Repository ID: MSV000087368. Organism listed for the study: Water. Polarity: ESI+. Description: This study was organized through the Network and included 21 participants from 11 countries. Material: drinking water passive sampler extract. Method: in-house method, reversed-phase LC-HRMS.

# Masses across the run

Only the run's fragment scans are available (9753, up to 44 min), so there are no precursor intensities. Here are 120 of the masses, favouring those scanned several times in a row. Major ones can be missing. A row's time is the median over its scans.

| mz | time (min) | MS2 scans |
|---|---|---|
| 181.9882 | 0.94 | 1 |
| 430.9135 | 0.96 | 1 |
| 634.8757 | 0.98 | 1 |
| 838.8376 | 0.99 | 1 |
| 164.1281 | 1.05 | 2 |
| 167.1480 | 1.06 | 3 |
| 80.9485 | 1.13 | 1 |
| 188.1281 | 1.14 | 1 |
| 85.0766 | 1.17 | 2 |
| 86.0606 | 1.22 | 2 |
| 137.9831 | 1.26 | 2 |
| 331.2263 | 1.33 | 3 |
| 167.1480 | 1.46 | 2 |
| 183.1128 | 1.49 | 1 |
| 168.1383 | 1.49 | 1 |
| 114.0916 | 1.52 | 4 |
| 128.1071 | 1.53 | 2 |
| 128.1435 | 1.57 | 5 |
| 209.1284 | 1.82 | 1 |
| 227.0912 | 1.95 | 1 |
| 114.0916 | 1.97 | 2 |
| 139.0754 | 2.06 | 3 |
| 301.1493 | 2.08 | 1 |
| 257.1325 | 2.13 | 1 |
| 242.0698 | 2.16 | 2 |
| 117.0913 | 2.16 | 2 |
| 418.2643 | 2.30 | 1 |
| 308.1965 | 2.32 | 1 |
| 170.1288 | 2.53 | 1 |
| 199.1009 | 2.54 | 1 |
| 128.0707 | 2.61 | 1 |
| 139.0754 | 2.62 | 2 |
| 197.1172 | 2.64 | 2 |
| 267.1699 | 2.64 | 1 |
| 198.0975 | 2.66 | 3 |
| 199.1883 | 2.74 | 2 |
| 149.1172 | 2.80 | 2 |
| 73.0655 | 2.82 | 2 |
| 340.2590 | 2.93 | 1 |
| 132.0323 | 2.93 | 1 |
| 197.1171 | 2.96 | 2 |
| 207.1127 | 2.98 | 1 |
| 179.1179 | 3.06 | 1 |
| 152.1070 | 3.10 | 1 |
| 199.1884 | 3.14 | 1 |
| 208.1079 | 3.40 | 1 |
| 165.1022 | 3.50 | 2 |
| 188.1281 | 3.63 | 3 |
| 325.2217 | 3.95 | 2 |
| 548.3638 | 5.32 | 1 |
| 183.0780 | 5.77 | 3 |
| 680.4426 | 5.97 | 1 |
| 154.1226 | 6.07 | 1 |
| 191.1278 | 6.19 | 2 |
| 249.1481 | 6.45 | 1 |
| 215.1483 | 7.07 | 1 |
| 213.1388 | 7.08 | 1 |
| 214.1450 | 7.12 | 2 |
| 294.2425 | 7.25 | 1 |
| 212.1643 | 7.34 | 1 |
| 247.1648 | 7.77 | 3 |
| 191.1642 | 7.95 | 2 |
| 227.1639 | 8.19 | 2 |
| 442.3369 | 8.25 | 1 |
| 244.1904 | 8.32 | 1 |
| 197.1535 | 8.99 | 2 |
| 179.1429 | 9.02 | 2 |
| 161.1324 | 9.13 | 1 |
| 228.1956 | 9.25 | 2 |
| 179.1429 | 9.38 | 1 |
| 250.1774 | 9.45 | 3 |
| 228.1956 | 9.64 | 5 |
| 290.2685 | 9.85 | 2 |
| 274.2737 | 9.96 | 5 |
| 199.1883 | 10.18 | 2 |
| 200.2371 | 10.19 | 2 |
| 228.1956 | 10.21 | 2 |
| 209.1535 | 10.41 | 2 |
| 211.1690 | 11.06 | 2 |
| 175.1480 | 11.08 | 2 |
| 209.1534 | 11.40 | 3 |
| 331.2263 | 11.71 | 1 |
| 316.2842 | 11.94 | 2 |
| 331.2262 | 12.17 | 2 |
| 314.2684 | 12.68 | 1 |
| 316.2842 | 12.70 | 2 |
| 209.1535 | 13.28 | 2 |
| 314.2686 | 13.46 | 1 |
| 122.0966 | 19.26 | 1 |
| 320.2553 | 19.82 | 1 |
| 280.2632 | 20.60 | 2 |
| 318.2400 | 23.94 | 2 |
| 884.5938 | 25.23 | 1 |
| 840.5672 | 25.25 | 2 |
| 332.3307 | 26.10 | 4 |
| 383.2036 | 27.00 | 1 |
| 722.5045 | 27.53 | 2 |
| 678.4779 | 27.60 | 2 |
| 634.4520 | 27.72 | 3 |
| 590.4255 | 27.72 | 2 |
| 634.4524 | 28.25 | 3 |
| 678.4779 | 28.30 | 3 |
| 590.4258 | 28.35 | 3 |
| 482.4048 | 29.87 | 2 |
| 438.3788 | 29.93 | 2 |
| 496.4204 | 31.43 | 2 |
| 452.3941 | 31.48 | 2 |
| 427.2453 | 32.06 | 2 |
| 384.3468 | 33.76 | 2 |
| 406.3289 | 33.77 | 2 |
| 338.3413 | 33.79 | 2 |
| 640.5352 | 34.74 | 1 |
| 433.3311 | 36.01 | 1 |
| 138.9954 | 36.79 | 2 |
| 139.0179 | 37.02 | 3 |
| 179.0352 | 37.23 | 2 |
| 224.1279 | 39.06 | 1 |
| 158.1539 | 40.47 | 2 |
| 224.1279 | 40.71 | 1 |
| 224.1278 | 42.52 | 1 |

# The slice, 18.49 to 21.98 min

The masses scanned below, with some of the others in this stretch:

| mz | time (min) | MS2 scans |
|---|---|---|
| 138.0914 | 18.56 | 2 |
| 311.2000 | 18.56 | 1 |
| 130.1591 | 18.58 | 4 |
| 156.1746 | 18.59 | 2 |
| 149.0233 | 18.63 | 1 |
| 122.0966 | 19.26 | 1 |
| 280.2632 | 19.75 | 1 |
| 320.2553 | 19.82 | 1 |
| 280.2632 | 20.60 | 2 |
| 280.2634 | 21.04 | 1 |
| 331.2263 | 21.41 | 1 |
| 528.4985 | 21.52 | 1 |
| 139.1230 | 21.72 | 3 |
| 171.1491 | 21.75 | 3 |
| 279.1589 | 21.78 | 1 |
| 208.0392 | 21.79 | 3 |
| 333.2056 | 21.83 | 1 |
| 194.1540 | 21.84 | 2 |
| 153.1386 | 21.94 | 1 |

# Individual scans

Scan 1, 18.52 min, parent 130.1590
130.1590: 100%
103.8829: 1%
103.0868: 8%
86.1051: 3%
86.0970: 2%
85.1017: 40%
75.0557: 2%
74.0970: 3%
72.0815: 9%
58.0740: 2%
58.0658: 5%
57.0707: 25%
Ion formula C8H20N+; adduct and structure open. Class: Organonitrogen compounds.
Fragment ions: 57.0707 = C4H9+ loss of C4H11N; 58.0658 = C3H8N+ loss of C5H12; 72.0815 = C4H10N+ loss of C4H10; 74.0970 = C4H12N+ loss of C4H8; 85.1017 = C6H13+ loss of C2H7N; 86.0970 = C5H12N+ loss of C3H8; 130.1590 = C8H20N+ precursor

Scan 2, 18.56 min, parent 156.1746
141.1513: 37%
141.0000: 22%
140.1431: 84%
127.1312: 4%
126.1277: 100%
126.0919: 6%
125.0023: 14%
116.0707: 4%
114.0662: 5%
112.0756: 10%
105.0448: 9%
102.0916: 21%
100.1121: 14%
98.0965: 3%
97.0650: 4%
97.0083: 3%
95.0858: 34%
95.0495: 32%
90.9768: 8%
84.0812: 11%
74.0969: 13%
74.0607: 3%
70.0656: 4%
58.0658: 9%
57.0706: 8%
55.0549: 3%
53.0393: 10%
Ion formula C10H22N+; adduct and structure open.
Fragment ions: 53.0393 = C4H5+; 57.0706 = C4H9+ loss of C6H13N; 58.0658 = C3H8N+ loss of C7H14; 74.0969 = C4H12N+ loss of C6H10; 84.0812 = C5H10N+ loss of C5H12; 100.1121 = C6H14N+ loss of C4H8; 126.1277 = C8H16N+ loss of C2H6; 140.1431 = C9H18N+ loss of CH4

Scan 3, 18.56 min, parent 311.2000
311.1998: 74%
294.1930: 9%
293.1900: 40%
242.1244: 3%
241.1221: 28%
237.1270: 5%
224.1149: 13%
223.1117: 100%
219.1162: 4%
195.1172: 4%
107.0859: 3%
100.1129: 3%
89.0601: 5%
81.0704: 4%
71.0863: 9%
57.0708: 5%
[M+H]+ of C21H26O2: Cannabinol, CCCCCc1cc(O)c2c(c1)OC(C)(C)c1ccc(C)cc1-2, or an isomer much like it.
Possible structures for C21H26O2 [M+H]+ (probability): Cannabinol, CCCCCc1cc(O)c2c(c1)OC(C)(C)c1ccc(C)cc1-2 36%; Cannabinodiol, C=C(C)c1ccc(C)cc1-c1c(O)cc(CCCCC)cc1O 5%; 6,6,10-trimethyl-3-pentylbenzo[c]chromen-1-ol, CCCCCc1cc(O)c2c(c1)OC(C)(C)c1cccc(C)c1-2 4%; none of these 55%
Fragment ions: 57.0708 = C4H9+; 71.0863 = C5H11+; 81.0704 = C6H9+; 195.1172 = C15H15+; 223.1117 = C16H15O+ loss of C5H12O; 237.1270 = C17H17O+ loss of C4H10O; 241.1221 = C16H17O2+ loss of C5H10; 293.1900 = C21H25O+ loss of H2O; 311.1998 = C21H27O2+ precursor

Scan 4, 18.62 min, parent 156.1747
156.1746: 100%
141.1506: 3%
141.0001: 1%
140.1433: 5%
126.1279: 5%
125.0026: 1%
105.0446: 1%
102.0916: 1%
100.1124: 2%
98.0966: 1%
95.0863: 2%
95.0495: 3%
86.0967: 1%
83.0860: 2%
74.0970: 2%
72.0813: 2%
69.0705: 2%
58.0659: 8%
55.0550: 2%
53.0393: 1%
Ion formula C10H22N+; adduct and structure open.
Possible structures for C10H22N [M]+ (probability): 1,1,4,4-tetramethylazepan-1-ium, CC1(C)CCC[N+](C)(C)CC1 10%; 1,1,2,2,3,3-hexamethylpyrrolidin-1-ium, CC1(C)CC[N+](C)(C)C1(C)C 4%; none of these 86%
Fragment ions: 53.0393 = C4H5+; 55.0550 = C4H7+; 58.0659 = C3H8N+ loss of C7H14; 69.0705 = C5H9+ loss of C5H13N; 72.0813 = C4H10N+ loss of C6H12; 74.0970 = C4H12N+ loss of C6H10; 83.0860 = C6H11+ loss of C4H11N; 86.0967 = C5H12N+ loss of C5H10; 98.0966 = C6H12N+ loss of C4H10; 100.1124 = C6H14N+ loss of C4H8; 126.1279 = C8H16N+ loss of C2H6; 140.1433 = C9H18N+ loss of CH4; 156.1746 = C10H22N+ precursor

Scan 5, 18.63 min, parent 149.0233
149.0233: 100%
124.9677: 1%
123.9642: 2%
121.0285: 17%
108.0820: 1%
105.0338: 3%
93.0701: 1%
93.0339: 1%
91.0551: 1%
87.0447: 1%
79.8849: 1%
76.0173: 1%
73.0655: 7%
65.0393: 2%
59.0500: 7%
Ion formula C8H5O3+; adduct and structure open.
Fragment ions: 65.0393 = C5H5+ loss of C3O3; 93.0339 = C6H5O+ loss of C2O2; 105.0338 = C7H5O+ loss of CO2; 121.0285 = C7H5O2+ loss of CO; 149.0233 = C8H5O3+ precursor

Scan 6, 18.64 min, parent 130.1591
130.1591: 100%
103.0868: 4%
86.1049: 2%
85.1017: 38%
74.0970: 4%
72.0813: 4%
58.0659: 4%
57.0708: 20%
Ion formula C8H20N+; adduct and structure open. Class: Organonitrogen compounds.
Fragment ions: 57.0708 = C4H9+ loss of C4H11N; 58.0659 = C3H8N+ loss of C5H12; 72.0813 = C4H10N+ loss of C4H10; 74.0970 = C4H12N+ loss of C4H8; 85.1017 = C6H13+ loss of C2H7N; 130.1591 = C8H20N+ precursor

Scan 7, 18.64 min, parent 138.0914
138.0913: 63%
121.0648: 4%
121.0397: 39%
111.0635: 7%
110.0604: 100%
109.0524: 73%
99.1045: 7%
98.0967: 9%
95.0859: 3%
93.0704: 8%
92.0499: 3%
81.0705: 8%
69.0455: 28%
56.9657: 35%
C8H12NO+; most likely C8H11NO as [M+H]+. No structure assigned.
Possible structures for C8H11NO [M+H]+ (probability): 4-(ethylamino)phenol, CCNc1ccc(O)cc1 15%; none of these 85%
Fragment ions: 81.0705 = C6H9+ loss of C2H3NO; 93.0704 = C7H9+ loss of CH3NO; 109.0524 = C6H7NO+•; 110.0604 = C6H8NO+ loss of C2H4; 138.0913 = C8H12NO+ precursor

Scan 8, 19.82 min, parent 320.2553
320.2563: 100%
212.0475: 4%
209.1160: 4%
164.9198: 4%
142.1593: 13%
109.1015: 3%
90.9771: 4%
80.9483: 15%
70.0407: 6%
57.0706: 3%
Fragments with one fitting formula: 142.1593 C9H20N+, 109.1015 C8H13+. No confident formula. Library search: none.

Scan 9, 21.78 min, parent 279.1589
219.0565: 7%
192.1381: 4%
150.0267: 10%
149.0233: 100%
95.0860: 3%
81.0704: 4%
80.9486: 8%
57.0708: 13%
Tentatively Dibutyl phthalate, CCCCOC(=O)c1ccccc1C(=O)OCCCC or a related isomer (C16H22O4, [M+H]+). This scan alone may not settle the call.
Fragment ions: 57.0708 = C4H9+; 149.0233 = C8H5O3+

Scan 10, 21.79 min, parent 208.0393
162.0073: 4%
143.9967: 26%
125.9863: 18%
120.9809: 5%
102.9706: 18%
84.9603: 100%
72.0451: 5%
Likely calcium adduct ion: CaC7H10N3O2+.

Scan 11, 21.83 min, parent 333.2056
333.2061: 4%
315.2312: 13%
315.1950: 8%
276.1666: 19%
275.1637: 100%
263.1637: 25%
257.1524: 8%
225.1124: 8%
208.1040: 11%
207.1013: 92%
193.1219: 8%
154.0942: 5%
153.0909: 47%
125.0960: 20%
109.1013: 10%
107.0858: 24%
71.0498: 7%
Tentatively Cannabichromanon, CCCCCc1cc(O)c2c(c1)OC(C)(C)C(CCC(C)=O)C2=O or a related isomer (C20H28O4, [M+H]+). Class: Benzopyrans.
Possible structures for C20H28O4 [M+H]+ (probability): Cannabichromanon, CCCCCc1cc(O)c2c(c1)OC(C)(C)C(CCC(C)=O)C2=O 47%; none of these 53%
Fragment ions: 71.0498 = C4H7O+; 107.0858 = C8H11+; 109.1013 = C8H13+; 125.0960 = C8H13O+; 153.0909 = C9H13O2+; 193.1219 = C12H17O2+; 207.1013 = C12H15O3+; 225.1124 = C12H17O4+; 263.1637 = C16H23O3+ loss of C4H6O; 275.1637 = C17H23O3+ loss of C3H6O; 315.1950 = C20H27O3+ loss of H2O; 333.2061 = C20H29O4+ precursor

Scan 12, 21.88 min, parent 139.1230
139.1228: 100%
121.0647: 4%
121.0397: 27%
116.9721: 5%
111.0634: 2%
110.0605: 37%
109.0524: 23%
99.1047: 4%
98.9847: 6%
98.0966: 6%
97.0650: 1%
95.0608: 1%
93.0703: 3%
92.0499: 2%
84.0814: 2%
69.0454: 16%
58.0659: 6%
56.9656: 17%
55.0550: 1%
Fragments with one fitting formula: 98.0966 C6H12N+, 93.0703 C7H9+. No confident formula. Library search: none.

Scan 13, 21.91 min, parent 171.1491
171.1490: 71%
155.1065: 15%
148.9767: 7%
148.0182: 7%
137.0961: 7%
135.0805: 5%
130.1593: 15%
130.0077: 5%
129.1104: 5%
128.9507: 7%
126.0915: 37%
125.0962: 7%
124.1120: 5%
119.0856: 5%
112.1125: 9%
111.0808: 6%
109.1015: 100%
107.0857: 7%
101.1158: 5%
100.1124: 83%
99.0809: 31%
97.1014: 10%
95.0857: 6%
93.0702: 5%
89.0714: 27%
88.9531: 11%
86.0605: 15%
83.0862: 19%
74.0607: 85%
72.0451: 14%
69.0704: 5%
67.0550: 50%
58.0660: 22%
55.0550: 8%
C9H19N2O+; most likely C9H18N2O as [M+H]+. No structure assigned.
Fragment ions: 55.0550 = C4H7+; 58.0660 = C3H8N+; 67.0550 = C5H7+; 69.0704 = C5H9+; 72.0451 = C3H6NO+ loss of C6H13N; 74.0607 = C3H8NO+ loss of C6H11N; 83.0862 = C6H11+ loss of C3H8N2O; 86.0605 = C4H8NO+ loss of C5H11N; 89.0714 = C3H9N2O+ loss of C6H10; 93.0702 = C7H9+; 95.0857 = C7H11+ loss of C2H8N2O; 97.1014 = C7H13+ loss of C2H6N2O; 99.0809 = C6H11O+ loss of C3H8N2; 100.1124 = C6H14N+ loss of C3H5NO; 107.0857 = C8H11+; 109.1015 = C8H13+ loss of CH6N2O; 111.0808 = C7H11O+ loss of C2H8N2; 112.1125 = C7H14N+ loss of C2H5NO; 124.1120 = C8H14N+ loss of CH5NO; 125.0962 = C8H13O+ loss of CH6N2; 126.0915 = C7H12NO+ loss of C2H7N; 171.1490 = C9H19N2O+ precursor

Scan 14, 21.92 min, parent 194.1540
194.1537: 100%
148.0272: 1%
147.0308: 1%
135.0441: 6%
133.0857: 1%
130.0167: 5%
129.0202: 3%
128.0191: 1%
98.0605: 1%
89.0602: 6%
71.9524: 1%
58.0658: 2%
Ion formula probably C12H20NO+. The call may need more than this one scan.

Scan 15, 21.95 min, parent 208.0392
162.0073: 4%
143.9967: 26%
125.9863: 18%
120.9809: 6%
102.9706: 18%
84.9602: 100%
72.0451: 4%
Likely calcium adduct ion: CaC7H10N3O2+.

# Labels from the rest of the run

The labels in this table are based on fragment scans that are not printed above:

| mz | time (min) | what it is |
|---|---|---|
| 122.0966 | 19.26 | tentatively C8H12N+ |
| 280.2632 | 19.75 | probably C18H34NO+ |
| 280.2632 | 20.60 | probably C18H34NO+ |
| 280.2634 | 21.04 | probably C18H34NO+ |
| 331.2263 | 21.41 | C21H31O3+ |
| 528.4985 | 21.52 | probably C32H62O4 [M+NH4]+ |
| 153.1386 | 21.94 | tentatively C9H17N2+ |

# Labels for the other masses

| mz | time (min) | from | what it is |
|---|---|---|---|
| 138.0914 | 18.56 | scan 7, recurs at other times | probably C8H11NO [M+H]+ (perhaps background, or a peak's tail) |
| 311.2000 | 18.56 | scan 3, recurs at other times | Cannabinol or an isomer, C21H26O2 [M+H]+ (perhaps background, or a peak's tail) |
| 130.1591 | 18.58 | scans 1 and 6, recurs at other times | C8H20N+ (perhaps background, or a peak's tail) |
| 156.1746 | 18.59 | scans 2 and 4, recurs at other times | C10H22N+ (perhaps background, or a peak's tail) |
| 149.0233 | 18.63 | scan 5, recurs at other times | C8H5O3+ (perhaps background, or a peak's tail) |
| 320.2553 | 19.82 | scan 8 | unknown |
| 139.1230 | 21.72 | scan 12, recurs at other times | unknown (perhaps background, or a peak's tail) |
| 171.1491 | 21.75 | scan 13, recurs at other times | probably C9H18N2O [M+H]+ (perhaps background, or a peak's tail) |
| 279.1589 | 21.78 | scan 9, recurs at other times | tentatively Dibutyl phthalate or an isomer, C16H22O4 [M+H]+, usually a lab contaminant (perhaps background, or a peak's tail) |
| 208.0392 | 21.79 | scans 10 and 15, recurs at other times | probably a calcium adduct ion (perhaps background, or a peak's tail) |
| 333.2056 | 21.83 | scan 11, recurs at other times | tentatively Cannabichromanon or an isomer, C20H28O4 [M+H]+ (perhaps background, or a peak's tail) |
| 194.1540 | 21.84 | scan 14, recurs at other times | tentatively C12H20NO+ (perhaps background, or a peak's tail) |